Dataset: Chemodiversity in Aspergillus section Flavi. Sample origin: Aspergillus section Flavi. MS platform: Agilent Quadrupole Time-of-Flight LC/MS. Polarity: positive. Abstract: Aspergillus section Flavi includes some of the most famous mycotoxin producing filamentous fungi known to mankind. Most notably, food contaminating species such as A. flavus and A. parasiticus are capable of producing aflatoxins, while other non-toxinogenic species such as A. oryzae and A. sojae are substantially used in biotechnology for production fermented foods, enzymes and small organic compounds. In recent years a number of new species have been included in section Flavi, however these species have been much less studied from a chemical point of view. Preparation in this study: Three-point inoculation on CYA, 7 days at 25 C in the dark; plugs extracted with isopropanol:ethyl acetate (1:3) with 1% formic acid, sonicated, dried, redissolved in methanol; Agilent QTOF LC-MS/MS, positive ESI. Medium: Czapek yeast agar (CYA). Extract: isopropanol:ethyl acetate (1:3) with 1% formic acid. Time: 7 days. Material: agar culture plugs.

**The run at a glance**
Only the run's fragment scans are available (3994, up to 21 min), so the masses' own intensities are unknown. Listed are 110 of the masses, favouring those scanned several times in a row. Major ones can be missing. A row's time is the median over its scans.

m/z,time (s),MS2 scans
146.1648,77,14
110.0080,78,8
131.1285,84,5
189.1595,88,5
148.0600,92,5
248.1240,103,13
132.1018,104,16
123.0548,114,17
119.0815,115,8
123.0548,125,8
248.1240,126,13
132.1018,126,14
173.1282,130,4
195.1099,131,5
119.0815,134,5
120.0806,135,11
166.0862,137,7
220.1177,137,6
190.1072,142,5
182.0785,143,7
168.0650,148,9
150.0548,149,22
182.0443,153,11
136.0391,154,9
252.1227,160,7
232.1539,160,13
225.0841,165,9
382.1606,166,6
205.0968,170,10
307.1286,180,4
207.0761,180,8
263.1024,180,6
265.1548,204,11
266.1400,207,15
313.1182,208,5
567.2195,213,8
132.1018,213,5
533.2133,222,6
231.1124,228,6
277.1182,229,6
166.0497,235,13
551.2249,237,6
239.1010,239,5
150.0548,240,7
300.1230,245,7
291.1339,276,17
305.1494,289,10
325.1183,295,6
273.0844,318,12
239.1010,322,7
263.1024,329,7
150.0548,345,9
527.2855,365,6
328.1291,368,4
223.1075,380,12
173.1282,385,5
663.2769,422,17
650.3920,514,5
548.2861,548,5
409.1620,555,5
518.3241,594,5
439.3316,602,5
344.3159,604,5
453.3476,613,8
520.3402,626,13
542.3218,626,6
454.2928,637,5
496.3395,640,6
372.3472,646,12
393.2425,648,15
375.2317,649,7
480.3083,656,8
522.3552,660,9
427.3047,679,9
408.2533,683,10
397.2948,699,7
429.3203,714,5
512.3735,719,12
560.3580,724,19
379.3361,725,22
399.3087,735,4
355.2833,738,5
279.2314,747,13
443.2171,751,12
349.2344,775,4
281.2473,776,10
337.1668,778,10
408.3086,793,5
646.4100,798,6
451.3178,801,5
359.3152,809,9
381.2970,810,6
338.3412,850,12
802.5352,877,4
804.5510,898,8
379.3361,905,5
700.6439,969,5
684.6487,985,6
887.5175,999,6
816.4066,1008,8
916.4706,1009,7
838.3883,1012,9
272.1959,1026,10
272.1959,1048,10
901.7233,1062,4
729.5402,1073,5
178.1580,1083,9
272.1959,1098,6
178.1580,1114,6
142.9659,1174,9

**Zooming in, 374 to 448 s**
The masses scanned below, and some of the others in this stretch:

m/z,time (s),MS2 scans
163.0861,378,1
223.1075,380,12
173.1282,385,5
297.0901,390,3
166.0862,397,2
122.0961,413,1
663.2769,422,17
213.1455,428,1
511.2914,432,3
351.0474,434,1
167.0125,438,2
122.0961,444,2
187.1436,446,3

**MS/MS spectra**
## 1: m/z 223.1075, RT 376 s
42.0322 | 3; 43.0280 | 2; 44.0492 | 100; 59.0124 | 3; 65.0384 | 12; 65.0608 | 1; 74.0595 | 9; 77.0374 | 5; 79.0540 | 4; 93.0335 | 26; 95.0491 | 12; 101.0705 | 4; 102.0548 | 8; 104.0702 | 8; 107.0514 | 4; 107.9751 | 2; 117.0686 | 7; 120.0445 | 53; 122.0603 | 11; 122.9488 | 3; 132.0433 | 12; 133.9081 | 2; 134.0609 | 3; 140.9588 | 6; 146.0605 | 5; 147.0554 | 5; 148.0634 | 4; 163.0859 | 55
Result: Likely formula C11H14N2O3 ([M+H]+, ion C11H15N2O3+). Likely class: Carboxylic acids and derivatives.
Peak assignments: 44.0492 = C2H6N+; 65.0384 = C5H5+; 74.0595 = C3H8NO+; 77.0374 = C6H5+; 79.0540 = C6H7+; 93.0335 = C6H5O+; 95.0491 = C6H7O+; 102.0548 = C4H8NO2+; 104.0702 = C4H10NO2+; 120.0445 = C7H6NO+; 122.0603 = C7H8NO+; 132.0433 = C8H6NO+ (loss of C3H9NO2); 146.0605 = C9H8NO+ (loss of C2H7NO2); 147.0554 = C8H7N2O+ (loss of C3H8O2); 163.0859 = C9H11N2O+ (loss of C2H4O2)

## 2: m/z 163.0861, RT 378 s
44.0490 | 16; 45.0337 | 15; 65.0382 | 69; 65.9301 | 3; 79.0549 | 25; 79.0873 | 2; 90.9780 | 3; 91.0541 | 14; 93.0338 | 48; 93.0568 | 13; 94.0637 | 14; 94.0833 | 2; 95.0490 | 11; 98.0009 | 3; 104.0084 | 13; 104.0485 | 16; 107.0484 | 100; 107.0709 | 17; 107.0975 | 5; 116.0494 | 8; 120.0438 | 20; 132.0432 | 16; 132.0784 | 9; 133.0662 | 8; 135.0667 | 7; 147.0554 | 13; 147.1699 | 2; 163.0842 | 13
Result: Likely formula C9H10N2O ([M+H]+, ion C9H11N2O+).
Peak assignments: 44.0490 = C2H6N+; 45.0337 = C2H5O+; 65.0382 = C5H5+ (loss of C4H6N2O); 79.0549 = C6H7+ (loss of C3H4N2O); 91.0541 = C7H7+ (loss of C2H4N2O); 93.0338 = C6H5O+ (loss of C3H6N2); 93.0568 = C6H7N+•; 95.0490 = C6H7O+ (loss of C3H4N2); 104.0485 = C7H6N+ (loss of C2H5NO); 107.0484 = C7H7O+ (loss of C2H4N2); 116.0494 = C8H6N+ (loss of CH5NO); 120.0438 = C7H6NO+ (loss of C2H5N); 132.0432 = C8H6NO+ (loss of CH5N); 147.0554 = C8H7N2O+ (loss of CH4); 163.0842 = precursor
Chance of each structure for C9H10N2O [M+H]+: 0.06 2-(4,5-dihydro-1H-imidazol-2-yl)phenol, Oc1ccccc1C1=NCCN1; 0.05 3-(4,5-dihydro-1H-imidazol-2-yl)phenol, Oc1cccc(C2=NCCN2)c1; 0.89 not listed

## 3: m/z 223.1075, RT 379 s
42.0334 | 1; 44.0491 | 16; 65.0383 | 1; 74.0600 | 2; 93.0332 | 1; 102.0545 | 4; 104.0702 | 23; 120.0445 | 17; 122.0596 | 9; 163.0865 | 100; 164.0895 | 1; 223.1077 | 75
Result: Likely formula C11H14N2O3 ([M+H]+, ion C11H15N2O3+). Likely class: Carboxylic acids and derivatives.
Peak assignments: 44.0491 = C2H6N+; 102.0545 = C4H8NO2+; 104.0702 = C4H10NO2+; 120.0445 = C7H6NO+; 122.0596 = C7H8NO+; 163.0865 = C9H11N2O+ (loss of C2H4O2); 223.1077 = precursor

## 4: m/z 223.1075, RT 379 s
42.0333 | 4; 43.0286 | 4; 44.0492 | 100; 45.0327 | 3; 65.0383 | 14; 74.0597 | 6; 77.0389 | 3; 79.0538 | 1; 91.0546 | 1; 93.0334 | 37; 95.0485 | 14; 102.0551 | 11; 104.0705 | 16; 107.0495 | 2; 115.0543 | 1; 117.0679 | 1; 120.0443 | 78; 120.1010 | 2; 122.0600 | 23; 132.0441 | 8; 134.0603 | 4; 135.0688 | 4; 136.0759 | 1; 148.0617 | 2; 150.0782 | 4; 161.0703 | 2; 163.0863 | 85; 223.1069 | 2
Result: Likely formula C11H14N2O3 ([M+H]+, ion C11H15N2O3+). Likely class: Carboxylic acids and derivatives.
Peak assignments: 42.0333 = C2H4N+; 44.0492 = C2H6N+; 65.0383 = C5H5+; 74.0597 = C3H8NO+; 93.0334 = C6H5O+; 95.0485 = C6H7O+; 102.0551 = C4H8NO2+; 104.0705 = C4H10NO2+; 120.0443 = C7H6NO+; 122.0600 = C7H8NO+; 132.0441 = C8H6NO+ (loss of C3H9NO2); 163.0863 = C9H11N2O+ (loss of C2H4O2); 223.1069 = precursor

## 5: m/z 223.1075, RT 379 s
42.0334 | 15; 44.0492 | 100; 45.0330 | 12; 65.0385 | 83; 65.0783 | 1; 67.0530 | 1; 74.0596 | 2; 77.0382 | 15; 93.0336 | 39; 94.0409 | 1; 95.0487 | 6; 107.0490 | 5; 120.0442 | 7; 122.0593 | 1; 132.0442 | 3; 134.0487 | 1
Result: Tentative composition C11H15N2O3+.
Peak assignments: 42.0334 = C2H4N+; 44.0492 = C2H6N+; 45.0330 = C2H5O+; 65.0385 = C5H5+; 77.0382 = C6H5+; 93.0336 = C6H5O+; 95.0487 = C6H7O+; 107.0490 = C7H7O+; 120.0442 = C7H6NO+

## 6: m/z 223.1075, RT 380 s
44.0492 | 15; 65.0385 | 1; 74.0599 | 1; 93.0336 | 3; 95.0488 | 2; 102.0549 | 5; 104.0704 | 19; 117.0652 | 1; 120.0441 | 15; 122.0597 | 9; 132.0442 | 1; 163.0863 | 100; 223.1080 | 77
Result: Likely formula C11H14N2O3 ([M+H]+, ion C11H15N2O3+).
Peak assignments: 44.0492 = C2H6N+; 102.0549 = C4H8NO2+; 104.0704 = C4H10NO2+; 120.0441 = C7H6NO+; 122.0597 = C7H8NO+; 163.0863 = C9H11N2O+ (loss of C2H4O2); 223.1080 = precursor

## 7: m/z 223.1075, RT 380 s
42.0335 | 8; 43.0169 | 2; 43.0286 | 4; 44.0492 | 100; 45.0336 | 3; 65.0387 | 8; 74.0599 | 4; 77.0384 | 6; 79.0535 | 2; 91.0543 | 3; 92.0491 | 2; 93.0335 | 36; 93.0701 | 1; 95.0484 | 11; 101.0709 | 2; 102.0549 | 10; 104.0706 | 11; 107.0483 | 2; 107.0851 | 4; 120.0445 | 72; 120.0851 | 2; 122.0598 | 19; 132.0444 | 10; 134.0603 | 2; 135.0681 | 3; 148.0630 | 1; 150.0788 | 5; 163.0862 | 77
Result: Likely formula C11H14N2O3 ([M+H]+, ion C11H15N2O3+).
Peak assignments: 42.0335 = C2H4N+; 44.0492 = C2H6N+; 65.0387 = C5H5+; 77.0384 = C6H5+; 93.0335 = C6H5O+; 95.0484 = C6H7O+; 102.0549 = C4H8NO2+; 104.0706 = C4H10NO2+; 120.0445 = C7H6NO+; 122.0598 = C7H8NO+; 132.0444 = C8H6NO+ (loss of C3H9NO2); 163.0862 = C9H11N2O+ (loss of C2H4O2)

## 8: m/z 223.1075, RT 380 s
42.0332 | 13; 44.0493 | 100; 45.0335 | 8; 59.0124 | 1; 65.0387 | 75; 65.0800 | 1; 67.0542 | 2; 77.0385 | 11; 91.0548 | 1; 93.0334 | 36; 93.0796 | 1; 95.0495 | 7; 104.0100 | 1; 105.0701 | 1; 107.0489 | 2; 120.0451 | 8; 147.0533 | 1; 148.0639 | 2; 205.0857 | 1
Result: Tentative composition C11H15N2O3+.
Peak assignments: 42.0332 = C2H4N+; 44.0493 = C2H6N+; 45.0335 = C2H5O+; 65.0387 = C5H5+; 77.0385 = C6H5+; 93.0334 = C6H5O+; 95.0495 = C6H7O+

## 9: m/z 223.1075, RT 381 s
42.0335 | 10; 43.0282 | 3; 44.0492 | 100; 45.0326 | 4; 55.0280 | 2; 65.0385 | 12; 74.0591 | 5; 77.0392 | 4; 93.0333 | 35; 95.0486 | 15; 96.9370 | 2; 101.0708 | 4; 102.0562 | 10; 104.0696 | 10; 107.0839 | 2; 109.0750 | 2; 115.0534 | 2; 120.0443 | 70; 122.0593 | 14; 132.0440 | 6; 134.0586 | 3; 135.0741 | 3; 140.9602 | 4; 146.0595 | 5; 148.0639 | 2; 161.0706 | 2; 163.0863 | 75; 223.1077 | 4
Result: Likely formula C11H14N2O3 ([M+H]+, ion C11H15N2O3+). Likely class: Carboxylic acids and derivatives.
Peak assignments: 42.0335 = C2H4N+; 44.0492 = C2H6N+; 45.0326 = C2H5O+; 65.0385 = C5H5+; 74.0591 = C3H8NO+; 77.0392 = C6H5+; 93.0333 = C6H5O+; 95.0486 = C6H7O+; 104.0696 = C4H10NO2+; 120.0443 = C7H6NO+; 122.0593 = C7H8NO+; 132.0440 = C8H6NO+ (loss of C3H9NO2); 146.0595 = C9H8NO+ (loss of C2H7NO2); 163.0863 = C9H11N2O+ (loss of C2H4O2); 223.1077 = precursor

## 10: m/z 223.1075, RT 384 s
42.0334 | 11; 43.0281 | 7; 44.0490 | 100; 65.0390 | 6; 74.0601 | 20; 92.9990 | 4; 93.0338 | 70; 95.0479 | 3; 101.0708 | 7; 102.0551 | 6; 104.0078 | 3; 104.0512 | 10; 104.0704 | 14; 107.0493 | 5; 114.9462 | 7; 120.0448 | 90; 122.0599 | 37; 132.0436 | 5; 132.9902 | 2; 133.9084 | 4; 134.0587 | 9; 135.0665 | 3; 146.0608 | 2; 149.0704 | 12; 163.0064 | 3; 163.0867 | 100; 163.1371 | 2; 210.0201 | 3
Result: Likely formula C11H14N2O3 ([M+H]+, ion C11H15N2O3+).
Peak assignments: 42.0334 = C2H4N+; 44.0490 = C2H6N+; 65.0390 = C5H5+; 74.0601 = C3H8NO+; 93.0338 = C6H5O+; 101.0708 = C4H9N2O+; 102.0551 = C4H8NO2+; 104.0704 = C4H10NO2+; 107.0493 = C7H7O+; 120.0448 = C7H6NO+; 122.0599 = C7H8NO+; 132.0436 = C8H6NO+ (loss of C3H9NO2); 149.0704 = C8H9N2O+ (loss of C3H6O2); 163.0867 = C9H11N2O+ (loss of C2H4O2)

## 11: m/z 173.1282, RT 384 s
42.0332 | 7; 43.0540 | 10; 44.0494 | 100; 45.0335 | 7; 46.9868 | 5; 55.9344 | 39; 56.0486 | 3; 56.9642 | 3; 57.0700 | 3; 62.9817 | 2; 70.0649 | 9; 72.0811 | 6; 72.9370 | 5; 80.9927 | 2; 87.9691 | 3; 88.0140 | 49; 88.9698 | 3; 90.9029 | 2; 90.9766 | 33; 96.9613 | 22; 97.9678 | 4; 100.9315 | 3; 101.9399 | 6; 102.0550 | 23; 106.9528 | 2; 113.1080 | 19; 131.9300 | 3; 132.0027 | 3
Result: Ion formula C8H17N2O2+; adduct and structure open.
Peak assignments: 42.0332 = C2H4N+; 43.0540 = C3H7+; 44.0494 = C2H6N+; 45.0335 = C2H5O+; 70.0649 = C4H8N+; 72.0811 = C4H10N+; 102.0550 = C4H8NO2+ (loss of C4H9N); 113.1080 = C6H13N2+ (loss of C2H4O2)

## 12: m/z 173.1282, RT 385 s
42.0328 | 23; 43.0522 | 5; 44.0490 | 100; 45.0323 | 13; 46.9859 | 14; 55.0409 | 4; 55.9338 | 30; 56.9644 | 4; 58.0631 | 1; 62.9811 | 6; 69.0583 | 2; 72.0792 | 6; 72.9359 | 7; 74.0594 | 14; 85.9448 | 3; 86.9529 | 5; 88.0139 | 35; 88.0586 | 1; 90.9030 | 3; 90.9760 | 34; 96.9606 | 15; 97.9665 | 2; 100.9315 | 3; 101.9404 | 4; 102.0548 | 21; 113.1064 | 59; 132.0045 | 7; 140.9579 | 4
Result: Likely formula C8H16N2O2 ([M+H]+, ion C8H17N2O2+).
Peak assignments: 42.0328 = C2H4N+; 44.0490 = C2H6N+; 74.0594 = C3H8NO+ (loss of C5H9NO); 102.0548 = C4H8NO2+ (loss of C4H9N); 113.1064 = C6H13N2+ (loss of C2H4O2)

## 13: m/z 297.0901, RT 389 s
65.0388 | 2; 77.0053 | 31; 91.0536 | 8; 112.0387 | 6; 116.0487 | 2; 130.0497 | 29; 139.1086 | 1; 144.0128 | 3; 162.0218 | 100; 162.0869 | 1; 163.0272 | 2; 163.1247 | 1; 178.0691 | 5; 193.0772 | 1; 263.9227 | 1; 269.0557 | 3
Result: Tentative composition C13H17N2O4S+.
Peak assignments: 77.0053 = C2H5OS+; 91.0536 = C7H7+; 112.0387 = C5H6NO2+; 130.0497 = C5H8NO3+; 162.0218 = C5H8NO3S+; 178.0691 = C10H12NS+
Chance of each structure for C13H16N2O4S [M+H]+: 0.06 O=C(O)CNC(=O)CCSC(Cc1ccccc1)=NO (in silico); 0.05 O=C(O)CNC(=O)C(CS)NC(=O)Cc1ccccc1; 0.89 not listed

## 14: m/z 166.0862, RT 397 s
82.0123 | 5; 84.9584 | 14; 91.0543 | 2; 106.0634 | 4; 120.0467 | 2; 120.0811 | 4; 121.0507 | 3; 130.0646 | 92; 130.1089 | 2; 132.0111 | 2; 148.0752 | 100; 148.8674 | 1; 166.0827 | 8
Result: Likely formula C9H11NO2 ([M+H]+, ion C9H12NO2+).
Peak assignments: 120.0811 = C8H10N+ (loss of CH2O2); 130.0646 = C9H8N+ (loss of 2 H2O); 148.0752 = C9H10NO+ (loss of H2O)
Chance of each structure for C9H11NO2 [M+H]+: 0.37 2-(Ethylamino)benzoic acid, CCNc1ccccc1C(=O)O; 0.06 2-(Dimethylamino)benzoic acid, CN(C)c1ccccc1C(=O)O; 0.57 not listed

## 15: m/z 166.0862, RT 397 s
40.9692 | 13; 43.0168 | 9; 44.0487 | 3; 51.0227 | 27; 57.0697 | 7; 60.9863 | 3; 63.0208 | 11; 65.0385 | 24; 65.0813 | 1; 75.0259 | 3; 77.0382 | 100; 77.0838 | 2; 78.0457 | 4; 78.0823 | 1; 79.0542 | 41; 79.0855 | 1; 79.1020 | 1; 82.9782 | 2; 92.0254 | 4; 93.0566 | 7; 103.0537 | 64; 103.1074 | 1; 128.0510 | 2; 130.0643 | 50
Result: Likely formula C9H11NO2 ([M+H]+, ion C9H12NO2+).
Peak assignments: 43.0168 = C2H3O+; 51.0227 = C4H3+; 57.0697 = C4H9+; 65.0385 = C5H5+; 77.0382 = C6H5+ (loss of C3H7NO2); 79.0542 = C6H7+ (loss of C3H5NO2); 103.0537 = C8H7+ (loss of CH5NO2); 130.0643 = C9H8N+ (loss of 2 H2O)

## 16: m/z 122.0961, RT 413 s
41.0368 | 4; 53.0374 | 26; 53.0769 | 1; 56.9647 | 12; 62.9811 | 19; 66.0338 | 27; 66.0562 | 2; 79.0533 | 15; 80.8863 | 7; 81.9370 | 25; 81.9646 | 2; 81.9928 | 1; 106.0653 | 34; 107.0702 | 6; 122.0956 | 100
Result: Ion formula C8H12N+; adduct and structure open.

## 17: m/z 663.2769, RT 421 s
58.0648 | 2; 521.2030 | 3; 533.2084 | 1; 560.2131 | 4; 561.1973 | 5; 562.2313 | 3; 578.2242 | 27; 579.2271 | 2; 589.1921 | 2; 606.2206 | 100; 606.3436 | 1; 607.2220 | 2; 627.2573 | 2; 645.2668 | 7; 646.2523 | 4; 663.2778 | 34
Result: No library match. Tentative formulas, best first: C36H40N4NaO7+ 0.12.

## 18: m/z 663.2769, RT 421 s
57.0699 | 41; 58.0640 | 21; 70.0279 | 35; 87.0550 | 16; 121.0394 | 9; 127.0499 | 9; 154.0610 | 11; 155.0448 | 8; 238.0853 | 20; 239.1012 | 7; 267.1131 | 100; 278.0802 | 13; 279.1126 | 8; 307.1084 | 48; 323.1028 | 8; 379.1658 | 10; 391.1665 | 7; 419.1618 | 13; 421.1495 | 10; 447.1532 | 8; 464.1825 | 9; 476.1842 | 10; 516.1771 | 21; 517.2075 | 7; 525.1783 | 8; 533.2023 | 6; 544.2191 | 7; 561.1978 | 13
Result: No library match. No formula scored well. By mass alone: 155.0448 C6H7N2O3+, 127.0499 C5H7N2O2+, 87.0550 C3H7N2O+, 70.0279 C3H4NO+, 58.0640 C3H8N+, 57.0699 C4H9+.

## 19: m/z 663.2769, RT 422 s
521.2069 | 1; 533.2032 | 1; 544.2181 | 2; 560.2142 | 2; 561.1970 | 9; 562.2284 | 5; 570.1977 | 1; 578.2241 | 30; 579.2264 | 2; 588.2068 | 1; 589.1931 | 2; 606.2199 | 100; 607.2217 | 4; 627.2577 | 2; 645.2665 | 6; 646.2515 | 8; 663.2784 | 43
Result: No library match. Tentative formulas, best first: C36H40N4NaO7+ 0.31.

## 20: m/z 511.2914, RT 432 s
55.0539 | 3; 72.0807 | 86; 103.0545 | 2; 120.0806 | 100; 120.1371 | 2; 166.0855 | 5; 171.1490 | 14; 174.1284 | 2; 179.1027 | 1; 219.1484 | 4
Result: Ion formula C28H39N4O5+; adduct and structure open. Likely class: Polypeptides.
Peak assignments: 72.0807 = C4H10N+; 120.0806 = C8H10N+; 166.0855 = C9H12NO2+; 171.1490 = C9H19N2O+

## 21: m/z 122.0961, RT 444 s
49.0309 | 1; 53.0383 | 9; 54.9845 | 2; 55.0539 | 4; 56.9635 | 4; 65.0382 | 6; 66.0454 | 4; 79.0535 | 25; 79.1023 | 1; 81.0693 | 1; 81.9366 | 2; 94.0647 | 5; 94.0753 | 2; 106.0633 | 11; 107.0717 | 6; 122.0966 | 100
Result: Likely formula C8H11N ([M+H]+, ion C8H12N+).
Peak assignments: 53.0383 = C4H5+ (loss of C4H7N); 55.0539 = C4H7+ (loss of C4H5N); 65.0382 = C5H5+ (loss of C3H7N); 79.0535 = C6H7+ (loss of C2H5N); 94.0647 = C6H8N+ (loss of C2H4); 107.0717 = C7H9N+•; 122.0966 = precursor
Chance of each structure for C8H11N [M+H]+: 0.30 2,4,6-Trimethylpyridine, Cc1cc(C)nc(C)c1; 0.06 2,3,6-trimethylpyridine, Cc1ccc(C)c(C)n1; 0.64 not listed

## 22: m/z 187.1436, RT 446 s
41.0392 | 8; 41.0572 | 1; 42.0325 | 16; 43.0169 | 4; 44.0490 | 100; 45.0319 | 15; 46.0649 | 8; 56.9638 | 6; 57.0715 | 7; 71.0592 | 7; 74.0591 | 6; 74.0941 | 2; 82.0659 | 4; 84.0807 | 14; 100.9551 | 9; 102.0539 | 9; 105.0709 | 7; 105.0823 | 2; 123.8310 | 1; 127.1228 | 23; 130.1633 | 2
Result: Likely formula C9H18N2O2 ([M+H]+, ion C9H19N2O2+).
Peak assignments: 41.0392 = C3H5+; 44.0490 = C2H6N+; 46.0649 = C2H8N+; 71.0592 = C3H7N2+; 74.0591 = C3H8NO+; 84.0807 = C5H10N+; 102.0539 = C4H8NO2+ (loss of C5H11N); 127.1228 = C7H15N2+ (loss of C2H4O2)

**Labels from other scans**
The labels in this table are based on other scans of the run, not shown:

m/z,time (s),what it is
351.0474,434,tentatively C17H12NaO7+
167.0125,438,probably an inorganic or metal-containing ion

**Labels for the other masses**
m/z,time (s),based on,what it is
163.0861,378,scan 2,probably C9H10N2O [M+H]+
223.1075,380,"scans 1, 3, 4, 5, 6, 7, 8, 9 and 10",probably C11H14N2O3 [M+H]+
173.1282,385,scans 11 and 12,probably C8H16N2O2 [M+H]+
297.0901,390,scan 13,tentatively C13H17N2O4S+
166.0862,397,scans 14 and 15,probably C9H11NO2 [M+H]+
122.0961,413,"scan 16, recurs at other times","probably C8H12N+ (perhaps background, or a peak's tail)"
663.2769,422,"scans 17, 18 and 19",unknown
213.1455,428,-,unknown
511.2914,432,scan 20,C28H39N4O5+
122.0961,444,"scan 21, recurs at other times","probably C8H11N [M+H]+ (perhaps background, or a peak's tail)"
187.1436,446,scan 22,probably C9H18N2O2 [M+H]+